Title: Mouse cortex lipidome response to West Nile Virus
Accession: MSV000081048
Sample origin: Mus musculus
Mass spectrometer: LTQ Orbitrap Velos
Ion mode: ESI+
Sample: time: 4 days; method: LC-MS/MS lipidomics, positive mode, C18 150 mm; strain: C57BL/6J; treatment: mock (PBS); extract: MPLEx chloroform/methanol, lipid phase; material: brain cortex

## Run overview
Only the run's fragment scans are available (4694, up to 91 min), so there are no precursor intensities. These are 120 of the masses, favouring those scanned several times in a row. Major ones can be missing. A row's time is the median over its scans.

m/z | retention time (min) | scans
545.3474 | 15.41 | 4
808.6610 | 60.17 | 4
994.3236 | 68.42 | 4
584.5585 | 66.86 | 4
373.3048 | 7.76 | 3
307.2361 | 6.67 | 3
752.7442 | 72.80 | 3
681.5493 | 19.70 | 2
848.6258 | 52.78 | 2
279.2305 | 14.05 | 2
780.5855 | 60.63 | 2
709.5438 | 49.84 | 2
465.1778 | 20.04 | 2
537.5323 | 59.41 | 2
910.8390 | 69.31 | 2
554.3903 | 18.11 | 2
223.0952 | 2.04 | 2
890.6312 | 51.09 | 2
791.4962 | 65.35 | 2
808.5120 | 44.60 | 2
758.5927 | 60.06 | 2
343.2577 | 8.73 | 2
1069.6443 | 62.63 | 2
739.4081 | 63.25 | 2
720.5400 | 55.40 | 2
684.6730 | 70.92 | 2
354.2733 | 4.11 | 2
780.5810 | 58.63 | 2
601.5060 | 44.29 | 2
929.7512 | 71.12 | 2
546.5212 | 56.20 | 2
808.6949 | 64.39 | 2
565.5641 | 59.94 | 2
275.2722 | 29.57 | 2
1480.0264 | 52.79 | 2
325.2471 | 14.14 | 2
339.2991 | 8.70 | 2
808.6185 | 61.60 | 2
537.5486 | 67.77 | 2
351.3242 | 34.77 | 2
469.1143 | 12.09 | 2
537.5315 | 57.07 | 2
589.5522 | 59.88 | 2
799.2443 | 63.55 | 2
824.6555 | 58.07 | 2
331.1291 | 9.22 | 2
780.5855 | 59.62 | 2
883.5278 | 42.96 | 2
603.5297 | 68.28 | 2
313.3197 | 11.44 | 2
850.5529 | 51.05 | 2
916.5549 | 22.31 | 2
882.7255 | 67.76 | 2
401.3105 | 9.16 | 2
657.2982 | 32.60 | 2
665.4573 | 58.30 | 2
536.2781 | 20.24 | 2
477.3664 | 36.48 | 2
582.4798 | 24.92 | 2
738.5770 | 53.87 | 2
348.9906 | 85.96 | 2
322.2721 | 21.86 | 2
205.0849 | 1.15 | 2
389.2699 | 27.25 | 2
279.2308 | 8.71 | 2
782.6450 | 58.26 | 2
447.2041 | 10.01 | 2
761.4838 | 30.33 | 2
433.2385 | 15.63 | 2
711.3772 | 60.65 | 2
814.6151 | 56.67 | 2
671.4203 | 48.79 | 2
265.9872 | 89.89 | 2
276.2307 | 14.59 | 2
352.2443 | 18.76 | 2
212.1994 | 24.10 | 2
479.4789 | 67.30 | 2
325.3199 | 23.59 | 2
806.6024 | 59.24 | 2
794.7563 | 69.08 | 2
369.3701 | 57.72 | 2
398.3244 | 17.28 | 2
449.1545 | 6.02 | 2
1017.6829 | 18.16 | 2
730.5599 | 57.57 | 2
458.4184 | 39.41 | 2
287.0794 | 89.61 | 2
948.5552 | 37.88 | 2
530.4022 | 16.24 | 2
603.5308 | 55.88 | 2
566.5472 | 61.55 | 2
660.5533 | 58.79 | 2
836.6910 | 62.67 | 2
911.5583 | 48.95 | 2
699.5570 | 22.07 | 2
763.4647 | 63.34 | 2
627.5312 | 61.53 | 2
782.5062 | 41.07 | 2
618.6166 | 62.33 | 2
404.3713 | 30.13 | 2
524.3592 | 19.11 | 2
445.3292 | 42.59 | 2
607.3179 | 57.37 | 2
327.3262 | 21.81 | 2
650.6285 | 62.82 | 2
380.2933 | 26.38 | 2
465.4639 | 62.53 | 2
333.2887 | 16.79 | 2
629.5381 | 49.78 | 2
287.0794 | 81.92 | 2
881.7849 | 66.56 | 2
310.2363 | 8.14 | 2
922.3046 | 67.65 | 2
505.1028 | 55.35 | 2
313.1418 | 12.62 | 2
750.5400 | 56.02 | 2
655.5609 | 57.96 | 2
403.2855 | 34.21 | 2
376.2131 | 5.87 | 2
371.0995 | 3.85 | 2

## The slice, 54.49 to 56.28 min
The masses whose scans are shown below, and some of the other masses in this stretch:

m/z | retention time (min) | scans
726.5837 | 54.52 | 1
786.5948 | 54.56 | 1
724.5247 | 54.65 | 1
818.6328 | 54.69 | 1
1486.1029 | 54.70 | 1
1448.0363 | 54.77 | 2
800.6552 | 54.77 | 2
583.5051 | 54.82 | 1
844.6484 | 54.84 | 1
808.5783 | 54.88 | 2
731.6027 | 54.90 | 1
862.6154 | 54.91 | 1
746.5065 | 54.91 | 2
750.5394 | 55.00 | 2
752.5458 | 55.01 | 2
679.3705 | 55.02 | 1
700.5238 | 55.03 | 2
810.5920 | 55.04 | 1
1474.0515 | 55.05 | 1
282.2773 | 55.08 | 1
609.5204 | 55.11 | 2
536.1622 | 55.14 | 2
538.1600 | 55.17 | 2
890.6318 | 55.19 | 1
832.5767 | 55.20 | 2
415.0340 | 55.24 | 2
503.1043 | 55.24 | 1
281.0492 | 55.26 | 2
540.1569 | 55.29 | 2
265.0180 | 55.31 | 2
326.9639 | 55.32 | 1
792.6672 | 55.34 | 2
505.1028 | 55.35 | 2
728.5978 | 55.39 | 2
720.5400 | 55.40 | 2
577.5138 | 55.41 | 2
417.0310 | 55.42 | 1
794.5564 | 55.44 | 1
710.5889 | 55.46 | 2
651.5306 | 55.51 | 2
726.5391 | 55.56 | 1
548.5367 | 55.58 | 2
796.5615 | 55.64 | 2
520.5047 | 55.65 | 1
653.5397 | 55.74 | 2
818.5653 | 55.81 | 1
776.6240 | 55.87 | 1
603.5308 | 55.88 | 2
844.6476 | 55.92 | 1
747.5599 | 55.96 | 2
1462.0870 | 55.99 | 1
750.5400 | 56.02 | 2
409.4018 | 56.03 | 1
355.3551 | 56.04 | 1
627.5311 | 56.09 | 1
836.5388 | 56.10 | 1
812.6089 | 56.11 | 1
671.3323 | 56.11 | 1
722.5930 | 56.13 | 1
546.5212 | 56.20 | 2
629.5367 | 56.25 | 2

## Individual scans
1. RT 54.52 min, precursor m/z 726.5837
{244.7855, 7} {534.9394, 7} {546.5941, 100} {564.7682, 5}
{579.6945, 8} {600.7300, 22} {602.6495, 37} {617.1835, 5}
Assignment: A weak lead: HexCer 36:1;O3, C42H81NO9, [M+H-H2O]+.
Peak formulas, by exact mass: 546.5941 = C38H76N+ (loss of C4H4O8)

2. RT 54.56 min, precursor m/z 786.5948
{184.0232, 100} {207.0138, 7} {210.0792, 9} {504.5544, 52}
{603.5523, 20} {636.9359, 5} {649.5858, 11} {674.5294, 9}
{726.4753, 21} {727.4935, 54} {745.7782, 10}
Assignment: Tentative composition C44H85NO8P+. A better scan would help confirm this.

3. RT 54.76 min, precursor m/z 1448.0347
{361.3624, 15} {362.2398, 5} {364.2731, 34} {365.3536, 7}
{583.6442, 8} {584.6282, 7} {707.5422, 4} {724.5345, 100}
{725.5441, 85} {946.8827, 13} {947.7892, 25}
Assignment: Tentative composition C82H149N2O14P2+. This ion alone may not settle the call. Some main peaks are unassigned, so the spectrum may be mixed.

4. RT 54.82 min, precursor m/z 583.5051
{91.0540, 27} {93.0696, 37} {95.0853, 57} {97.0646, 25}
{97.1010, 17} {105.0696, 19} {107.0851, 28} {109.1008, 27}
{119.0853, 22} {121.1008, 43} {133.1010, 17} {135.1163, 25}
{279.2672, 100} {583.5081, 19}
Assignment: Tentative composition C39H67O3+.
Peak formulas, by exact mass: 91.0540 = C7H7+; 93.0696 = C7H9+; 95.0853 = C7H11+; 97.0646 = C6H9O+; 97.1010 = C7H13+; 105.0696 = C8H9+; 107.0851 = C8H11+; 109.1008 = C8H13+; 119.0853 = C9H11+; 121.1008 = C9H13+; 133.1010 = C10H13+; 135.1163 = C10H15+; 279.2672 = C19H35O+; 583.5081 = C39H67O3+ precursor

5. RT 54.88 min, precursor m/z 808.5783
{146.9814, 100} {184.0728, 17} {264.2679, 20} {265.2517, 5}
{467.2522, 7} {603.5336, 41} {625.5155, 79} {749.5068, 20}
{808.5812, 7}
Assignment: Tentative composition C44H84NNaO8P+. A better scan would help confirm this.
Peak formulas, by exact mass: 146.9814 = C2H5NaO4P+; 264.2679 = C18H34N+; 265.2517 = C18H33O+; 467.2522 = C23H41NaO6P+; 603.5336 = C39H71O4+; 749.5068 = C41H75NaO8P+ (loss of C3H9N); 808.5812 = C44H84NNaO8P+ precursor

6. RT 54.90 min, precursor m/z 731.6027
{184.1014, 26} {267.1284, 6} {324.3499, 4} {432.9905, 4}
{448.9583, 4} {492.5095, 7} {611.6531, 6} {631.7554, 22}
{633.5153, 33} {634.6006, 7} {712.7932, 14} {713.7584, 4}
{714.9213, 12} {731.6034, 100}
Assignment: Tentative composition C41H84N2O6P+. A better scan would help confirm this.

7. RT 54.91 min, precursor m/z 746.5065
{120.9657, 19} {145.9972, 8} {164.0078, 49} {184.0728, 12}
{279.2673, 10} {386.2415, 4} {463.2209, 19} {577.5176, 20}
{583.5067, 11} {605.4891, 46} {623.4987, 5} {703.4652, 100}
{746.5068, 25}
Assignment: Tentative composition C41H74NNaO7P+. A better scan would help confirm this.
Peak formulas, by exact mass: 145.9972 = C2H6NNaO3P+; 164.0078 = C2H8NNaO4P+; 279.2673 = C19H35O+; 386.2415 = C18H38NNaO4P+; 463.2209 = C23H37NaO6P+; 703.4652 = C39H69NaO7P+ (loss of C2H5N); 746.5068 = C41H74NNaO7P+ precursor

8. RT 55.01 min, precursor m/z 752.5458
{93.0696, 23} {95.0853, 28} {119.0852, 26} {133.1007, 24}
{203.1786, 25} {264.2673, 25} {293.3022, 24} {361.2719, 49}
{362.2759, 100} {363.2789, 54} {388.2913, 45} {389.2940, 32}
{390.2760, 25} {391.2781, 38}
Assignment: Tentative composition C43H77NO7P+. The selected precursor is its M+2 isotope peak.

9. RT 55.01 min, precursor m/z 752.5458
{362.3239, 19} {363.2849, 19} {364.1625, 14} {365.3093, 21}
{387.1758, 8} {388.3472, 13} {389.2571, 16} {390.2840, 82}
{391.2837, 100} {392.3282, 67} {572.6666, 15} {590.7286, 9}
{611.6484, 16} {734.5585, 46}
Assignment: Tentative composition C43H77NO7P+. The selected precursor is its M+2 isotope peak.

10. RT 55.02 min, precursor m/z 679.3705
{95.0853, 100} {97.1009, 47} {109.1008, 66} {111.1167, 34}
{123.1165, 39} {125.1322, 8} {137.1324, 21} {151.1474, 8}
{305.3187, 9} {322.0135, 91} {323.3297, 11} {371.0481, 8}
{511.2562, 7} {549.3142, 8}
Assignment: By mass alone: 151.1474 C11H19+, 137.1324 C10H17+, 125.1322 C9H17+, 123.1165 C9H15+, 111.1167 C8H15+, 109.1008 C8H13+, 97.1009 C7H13+, 95.0853 C7H11+. Ranked ion formulas (unconfirmed): C42H51N2O6+ 0.12. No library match.

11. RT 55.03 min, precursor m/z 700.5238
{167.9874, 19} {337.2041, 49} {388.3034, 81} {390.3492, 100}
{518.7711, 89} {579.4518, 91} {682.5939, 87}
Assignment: Likely the lipid PE 34:1 (C39H76NO8P, [M+H-H2O]+).

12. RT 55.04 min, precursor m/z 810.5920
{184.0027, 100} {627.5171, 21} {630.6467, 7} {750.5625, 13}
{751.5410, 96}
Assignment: Tentative composition C46H85NO8P+. A better scan would help confirm this.

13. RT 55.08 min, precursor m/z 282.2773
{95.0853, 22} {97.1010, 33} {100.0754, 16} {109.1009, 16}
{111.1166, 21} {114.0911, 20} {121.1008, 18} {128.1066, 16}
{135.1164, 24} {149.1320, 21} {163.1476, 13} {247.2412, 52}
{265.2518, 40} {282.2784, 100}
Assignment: A weak lead: FA 18:1 amide, C18H35NO, [M+H]+.
Peak formulas, by exact mass: 95.0853 = C7H11+ (loss of C11H25NO); 97.1010 = C7H13+ (loss of C11H23NO); 100.0754 = C5H10NO+ (loss of C13H26); 109.1009 = C8H13+ (loss of C10H23NO); 111.1166 = C8H15+ (loss of C10H21NO); 114.0911 = C6H12NO+ (loss of C12H24); 121.1008 = C9H13+; 128.1066 = C7H14NO+ (loss of C11H22); 135.1164 = C10H15+; 149.1320 = C11H17+; 247.2412 = C18H31+ (loss of H2O + NH3); 265.2518 = C18H33O+ (loss of NH3); 282.2784 = C18H36NO+ precursor

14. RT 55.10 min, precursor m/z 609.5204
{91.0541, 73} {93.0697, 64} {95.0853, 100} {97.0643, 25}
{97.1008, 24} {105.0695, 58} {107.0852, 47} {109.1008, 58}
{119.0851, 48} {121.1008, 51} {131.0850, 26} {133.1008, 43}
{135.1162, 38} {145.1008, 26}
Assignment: Ranked ion formulas (unconfirmed): C41H69O3+ 0.80. The first would be C41H68O3 as [M+H]+. If C41H69O3+: fragment formulas: 145.1008 C11H13+, 135.1162 C10H15+, 133.1008 C10H13+, 131.0850 C10H11+, 121.1008 C9H13+, 119.0851 C9H11+, 109.1008 C8H13+, 107.0852 C8H11+, 105.0695 C8H9+, 97.1008 C7H13+, 97.0643 C6H9O+, 95.0853 C7H11+, 93.0697 C7H9+, 91.0541 C7H7+. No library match.

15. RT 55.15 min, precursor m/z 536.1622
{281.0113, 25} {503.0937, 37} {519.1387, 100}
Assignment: Likely siloxane background ion. A better scan would help confirm this.

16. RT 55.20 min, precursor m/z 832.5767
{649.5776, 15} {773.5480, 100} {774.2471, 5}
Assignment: Tentative composition C46H84NNaO8P+. A better scan would help confirm this.
Peak formulas, by exact mass: 773.5480 = C46H78O7P+

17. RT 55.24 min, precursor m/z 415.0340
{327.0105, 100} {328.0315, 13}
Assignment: Likely inorganic or metal-containing ion. A better scan would help confirm this.

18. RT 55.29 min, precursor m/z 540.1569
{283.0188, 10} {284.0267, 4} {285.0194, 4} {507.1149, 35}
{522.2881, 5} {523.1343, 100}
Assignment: Formula: undetermined. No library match.

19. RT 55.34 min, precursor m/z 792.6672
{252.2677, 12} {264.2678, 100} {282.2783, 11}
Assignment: A weak lead: HexCer 42:2;O2, C48H91NO8, [M+H-H2O]+.
Peak formulas, by exact mass: 252.2677 = C17H34N+; 264.2678 = C18H34N+; 282.2783 = C18H36NO+

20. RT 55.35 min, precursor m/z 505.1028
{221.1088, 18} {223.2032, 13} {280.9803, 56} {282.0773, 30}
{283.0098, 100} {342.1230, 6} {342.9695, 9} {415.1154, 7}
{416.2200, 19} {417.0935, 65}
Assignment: Likely siloxane background ion. A better scan would help confirm this.

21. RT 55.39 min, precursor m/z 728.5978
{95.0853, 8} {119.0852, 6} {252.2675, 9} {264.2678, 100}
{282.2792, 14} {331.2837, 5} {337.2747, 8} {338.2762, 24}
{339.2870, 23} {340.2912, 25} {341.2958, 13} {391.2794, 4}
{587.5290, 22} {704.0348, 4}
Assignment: The fragments point to hexosylceramide: HexCer 18:1;O2/18:0, C42H81NO8, [M+H]+.
Peak formulas, by exact mass: 95.0853 = C7H11+; 119.0852 = C9H11+; 252.2675 = C17H34N+; 264.2678 = C18H34N+; 282.2792 = C18H36NO+; 331.2837 = C19H39O4+; 339.2870 = C21H39O3+

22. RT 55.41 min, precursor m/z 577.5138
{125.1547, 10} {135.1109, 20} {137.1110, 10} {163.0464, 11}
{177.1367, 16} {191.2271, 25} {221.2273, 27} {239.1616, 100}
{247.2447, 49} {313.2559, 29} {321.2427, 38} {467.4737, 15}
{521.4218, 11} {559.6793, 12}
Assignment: Ion formula C37H69O4+; adduct and structure open. A better scan would help confirm this.

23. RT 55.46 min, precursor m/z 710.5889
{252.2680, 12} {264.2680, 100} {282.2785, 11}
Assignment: Likely formula C42H81NO8 ([M+H-H2O]+, ion C42H80NO7+).
Peak formulas, by exact mass: 252.2680 = C17H34N+; 264.2680 = C18H34N+; 282.2785 = C18H36NO+

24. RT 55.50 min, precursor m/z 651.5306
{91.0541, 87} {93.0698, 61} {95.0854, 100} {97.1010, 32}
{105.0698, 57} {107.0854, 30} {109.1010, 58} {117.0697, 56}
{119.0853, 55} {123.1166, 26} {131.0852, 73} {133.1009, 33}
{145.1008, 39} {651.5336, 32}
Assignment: Likely formula C43H72O5 ([M+H-H2O]+, ion C43H71O4+). Likely class: Glycerolipids.
Peak formulas, by exact mass: 91.0541 = C7H7+; 93.0698 = C7H9+; 95.0854 = C7H11+; 97.1010 = C7H13+; 105.0698 = C8H9+; 107.0854 = C8H11+; 109.1010 = C8H13+; 117.0697 = C9H9+; 119.0853 = C9H11+; 123.1166 = C9H15+; 131.0852 = C10H11+; 133.1009 = C10H13+; 145.1008 = C11H13+; 651.5336 = C43H71O4+ precursor

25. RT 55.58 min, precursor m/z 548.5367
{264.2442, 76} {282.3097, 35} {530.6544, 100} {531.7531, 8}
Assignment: Ion formula C36H70NO2+; adduct and structure open. A better scan would help confirm this. Some main peaks are unassigned, so the spectrum may be mixed.

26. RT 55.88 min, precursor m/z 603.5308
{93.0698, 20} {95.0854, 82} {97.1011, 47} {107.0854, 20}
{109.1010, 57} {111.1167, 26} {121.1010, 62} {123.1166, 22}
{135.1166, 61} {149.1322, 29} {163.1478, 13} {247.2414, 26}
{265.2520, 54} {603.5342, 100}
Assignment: Likely formula C39H72O5 ([M+H-H2O]+, ion C39H71O4+). Likely class: Glycerolipids.
Peak formulas, by exact mass: 93.0698 = C7H9+; 95.0854 = C7H11+; 97.1011 = C7H13+; 107.0854 = C8H11+; 109.1010 = C8H13+; 111.1167 = C8H15+; 121.1010 = C9H13+; 123.1166 = C9H15+; 135.1166 = C10H15+; 149.1322 = C11H17+; 163.1478 = C12H19+; 247.2414 = C18H31+; 265.2520 = C18H33O+; 603.5342 = C39H71O4+ precursor

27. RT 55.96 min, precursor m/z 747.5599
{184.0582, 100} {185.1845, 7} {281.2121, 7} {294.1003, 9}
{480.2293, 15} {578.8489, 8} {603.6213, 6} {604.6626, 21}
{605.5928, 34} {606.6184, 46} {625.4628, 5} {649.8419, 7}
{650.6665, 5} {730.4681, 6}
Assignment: Tentative composition C40H80N2O8P+. A better scan would help confirm this.

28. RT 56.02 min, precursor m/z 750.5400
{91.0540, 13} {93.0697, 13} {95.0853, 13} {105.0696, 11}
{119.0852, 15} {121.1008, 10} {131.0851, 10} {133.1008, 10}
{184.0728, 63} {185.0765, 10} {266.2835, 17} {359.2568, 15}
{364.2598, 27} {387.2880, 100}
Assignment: Ion formula C43H77NO7P+; adduct and structure open.
Peak formulas, by exact mass: 91.0540 = C7H7+; 93.0697 = C7H9+; 95.0853 = C7H11+; 105.0696 = C8H9+; 119.0852 = C9H11+; 121.1008 = C9H13+; 131.0851 = C10H11+; 133.1008 = C10H13+; 184.0728 = C5H15NO4P+; 266.2835 = C18H36N+; 359.2568 = C23H35O3+; 364.2598 = C18H39NO4P+; 387.2880 = C25H39O3+

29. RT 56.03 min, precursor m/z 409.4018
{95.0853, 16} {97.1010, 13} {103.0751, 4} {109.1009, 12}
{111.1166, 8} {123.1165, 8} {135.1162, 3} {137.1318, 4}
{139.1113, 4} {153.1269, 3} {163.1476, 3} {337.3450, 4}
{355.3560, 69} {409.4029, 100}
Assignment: Best formula C27H52O2 as [M+H]+; not identified further.
Peak formulas, by exact mass: 95.0853 = C7H11+; 97.1010 = C7H13+; 103.0751 = C5H11O2+; 109.1009 = C8H13+; 111.1166 = C8H15+; 123.1165 = C9H15+; 135.1162 = C10H15+; 137.1318 = C10H17+; 139.1113 = C9H15O+; 153.1269 = C10H17O+; 163.1476 = C12H19+; 337.3450 = C23H45O+ (loss of C4H8O); 355.3560 = C23H47O2+ (loss of C4H6); 409.4029 = C27H53O2+ precursor

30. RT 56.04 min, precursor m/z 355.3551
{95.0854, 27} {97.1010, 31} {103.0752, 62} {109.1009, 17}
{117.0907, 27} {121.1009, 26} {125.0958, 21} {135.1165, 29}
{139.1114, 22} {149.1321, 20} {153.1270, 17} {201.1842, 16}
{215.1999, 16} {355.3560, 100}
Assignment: Ion formula C23H47O2+; adduct and structure open.
Peak formulas, by exact mass: 95.0854 = C7H11+; 97.1010 = C7H13+; 103.0752 = C5H11O2+; 109.1009 = C8H13+; 117.0907 = C6H13O2+; 121.1009 = C9H13+; 125.0958 = C8H13O+; 135.1165 = C10H15+; 139.1114 = C9H15O+; 149.1321 = C11H17+; 153.1270 = C10H17O+; 201.1842 = C12H25O2+ (loss of C11H22); 215.1999 = C13H27O2+ (loss of C10H20); 355.3560 = C23H47O2+ precursor

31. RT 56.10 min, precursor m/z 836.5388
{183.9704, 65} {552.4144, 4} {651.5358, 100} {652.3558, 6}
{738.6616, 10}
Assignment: Level 3: PS 40:6 | C46H78NO10P | [M+H]+. Only the total of carbons and double bonds is known.
Peak formulas, by exact mass: 552.4144 = C32H59NO4P+

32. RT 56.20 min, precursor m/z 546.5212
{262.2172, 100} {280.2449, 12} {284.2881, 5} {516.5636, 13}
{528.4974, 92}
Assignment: Ion formula C36H68NO2+; adduct and structure open. A better scan would help confirm this. Some main peaks are unassigned, so the spectrum may be mixed.

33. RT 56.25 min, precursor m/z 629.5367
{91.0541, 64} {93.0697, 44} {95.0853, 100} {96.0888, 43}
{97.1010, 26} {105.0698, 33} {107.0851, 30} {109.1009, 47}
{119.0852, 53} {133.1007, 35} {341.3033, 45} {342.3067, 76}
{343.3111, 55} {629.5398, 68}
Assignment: By mass alone: 133.1007 C10H13+, 119.0852 C9H11+, 109.1009 C8H13+, 107.0851 C8H11+, 105.0698 C8H9+, 97.1010 C7H13+, 95.0853 C7H11+, 93.0697 C7H9+, 91.0541 C7H7+. Often a marker: 91.0541 (benzyl or tropylium); isomers are possible. Formula: undetermined. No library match.

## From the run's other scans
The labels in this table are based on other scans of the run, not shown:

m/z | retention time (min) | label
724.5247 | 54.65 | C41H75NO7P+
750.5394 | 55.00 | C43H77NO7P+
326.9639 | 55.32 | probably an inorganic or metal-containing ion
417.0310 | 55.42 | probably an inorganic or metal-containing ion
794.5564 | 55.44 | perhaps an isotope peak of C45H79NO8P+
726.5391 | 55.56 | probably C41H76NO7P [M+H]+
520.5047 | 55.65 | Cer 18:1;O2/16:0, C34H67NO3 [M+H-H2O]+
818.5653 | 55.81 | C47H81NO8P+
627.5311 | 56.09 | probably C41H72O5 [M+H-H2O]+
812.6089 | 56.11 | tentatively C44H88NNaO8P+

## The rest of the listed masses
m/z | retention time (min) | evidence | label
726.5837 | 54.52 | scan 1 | tentatively HexCer 36:1;O3, C42H81NO9 [M+H-H2O]+
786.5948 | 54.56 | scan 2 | tentatively C44H85NO8P+
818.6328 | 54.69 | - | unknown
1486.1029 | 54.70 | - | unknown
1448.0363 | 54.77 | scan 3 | tentatively C82H149N2O14P2+ (the spectrum may be mixed)
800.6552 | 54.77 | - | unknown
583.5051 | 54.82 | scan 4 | tentatively C39H67O3+
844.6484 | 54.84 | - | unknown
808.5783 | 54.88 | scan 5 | tentatively C44H84NNaO8P+
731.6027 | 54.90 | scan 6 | tentatively C41H84N2O6P+
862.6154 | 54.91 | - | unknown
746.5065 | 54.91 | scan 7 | tentatively C41H74NNaO7P+
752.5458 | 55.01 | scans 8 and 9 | perhaps an isotope peak of C43H77NO7P+
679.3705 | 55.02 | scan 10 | unknown
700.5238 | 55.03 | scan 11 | likely PE 34:1, C39H76NO8P [M+H-H2O]+
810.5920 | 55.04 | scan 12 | tentatively C46H85NO8P+
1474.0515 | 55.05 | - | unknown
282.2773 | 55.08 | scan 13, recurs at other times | tentatively FA 18:1 amide, C18H35NO [M+H]+, usually a lab contaminant (perhaps background, or a peak's tail)
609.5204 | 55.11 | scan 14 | unknown
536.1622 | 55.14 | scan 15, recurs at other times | probably a siloxane background ion (perhaps background, or a peak's tail)
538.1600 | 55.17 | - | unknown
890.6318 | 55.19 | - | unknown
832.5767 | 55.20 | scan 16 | tentatively C46H84NNaO8P+
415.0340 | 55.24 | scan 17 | probably an inorganic or metal-containing ion
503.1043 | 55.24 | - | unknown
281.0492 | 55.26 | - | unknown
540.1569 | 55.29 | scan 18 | unknown
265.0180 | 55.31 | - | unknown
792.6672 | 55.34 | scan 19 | tentatively HexCer 42:2;O2, C48H91NO8 [M+H-H2O]+
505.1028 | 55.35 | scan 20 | probably a siloxane background ion
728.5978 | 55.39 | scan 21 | HexCer 18:1;O2/18:0, C42H81NO8 [M+H]+
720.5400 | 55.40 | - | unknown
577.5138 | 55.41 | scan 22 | probably C37H69O4+
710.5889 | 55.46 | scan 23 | probably C42H81NO8 [M+H-H2O]+
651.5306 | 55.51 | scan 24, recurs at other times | probably C43H72O5 [M+H-H2O]+ (perhaps background, or a peak's tail)
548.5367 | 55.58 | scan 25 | probably C36H70NO2+ (the spectrum may be mixed)
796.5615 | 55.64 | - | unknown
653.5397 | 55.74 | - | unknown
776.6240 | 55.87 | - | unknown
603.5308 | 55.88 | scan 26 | probably C39H72O5 [M+H-H2O]+
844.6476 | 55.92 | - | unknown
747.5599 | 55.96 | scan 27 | tentatively C40H80N2O8P+
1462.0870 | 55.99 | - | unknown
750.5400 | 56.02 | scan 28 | C43H77NO7P+
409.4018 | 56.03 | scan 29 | probably C27H52O2 [M+H]+
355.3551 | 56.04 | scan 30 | C23H47O2+
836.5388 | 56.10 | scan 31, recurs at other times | PS 40:6, C46H78NO10P [M+H]+ (perhaps background, or a peak's tail)
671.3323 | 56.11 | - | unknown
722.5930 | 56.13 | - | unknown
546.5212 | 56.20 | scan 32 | probably C36H68NO2+ (the spectrum may be mixed)
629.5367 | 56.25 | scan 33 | unknown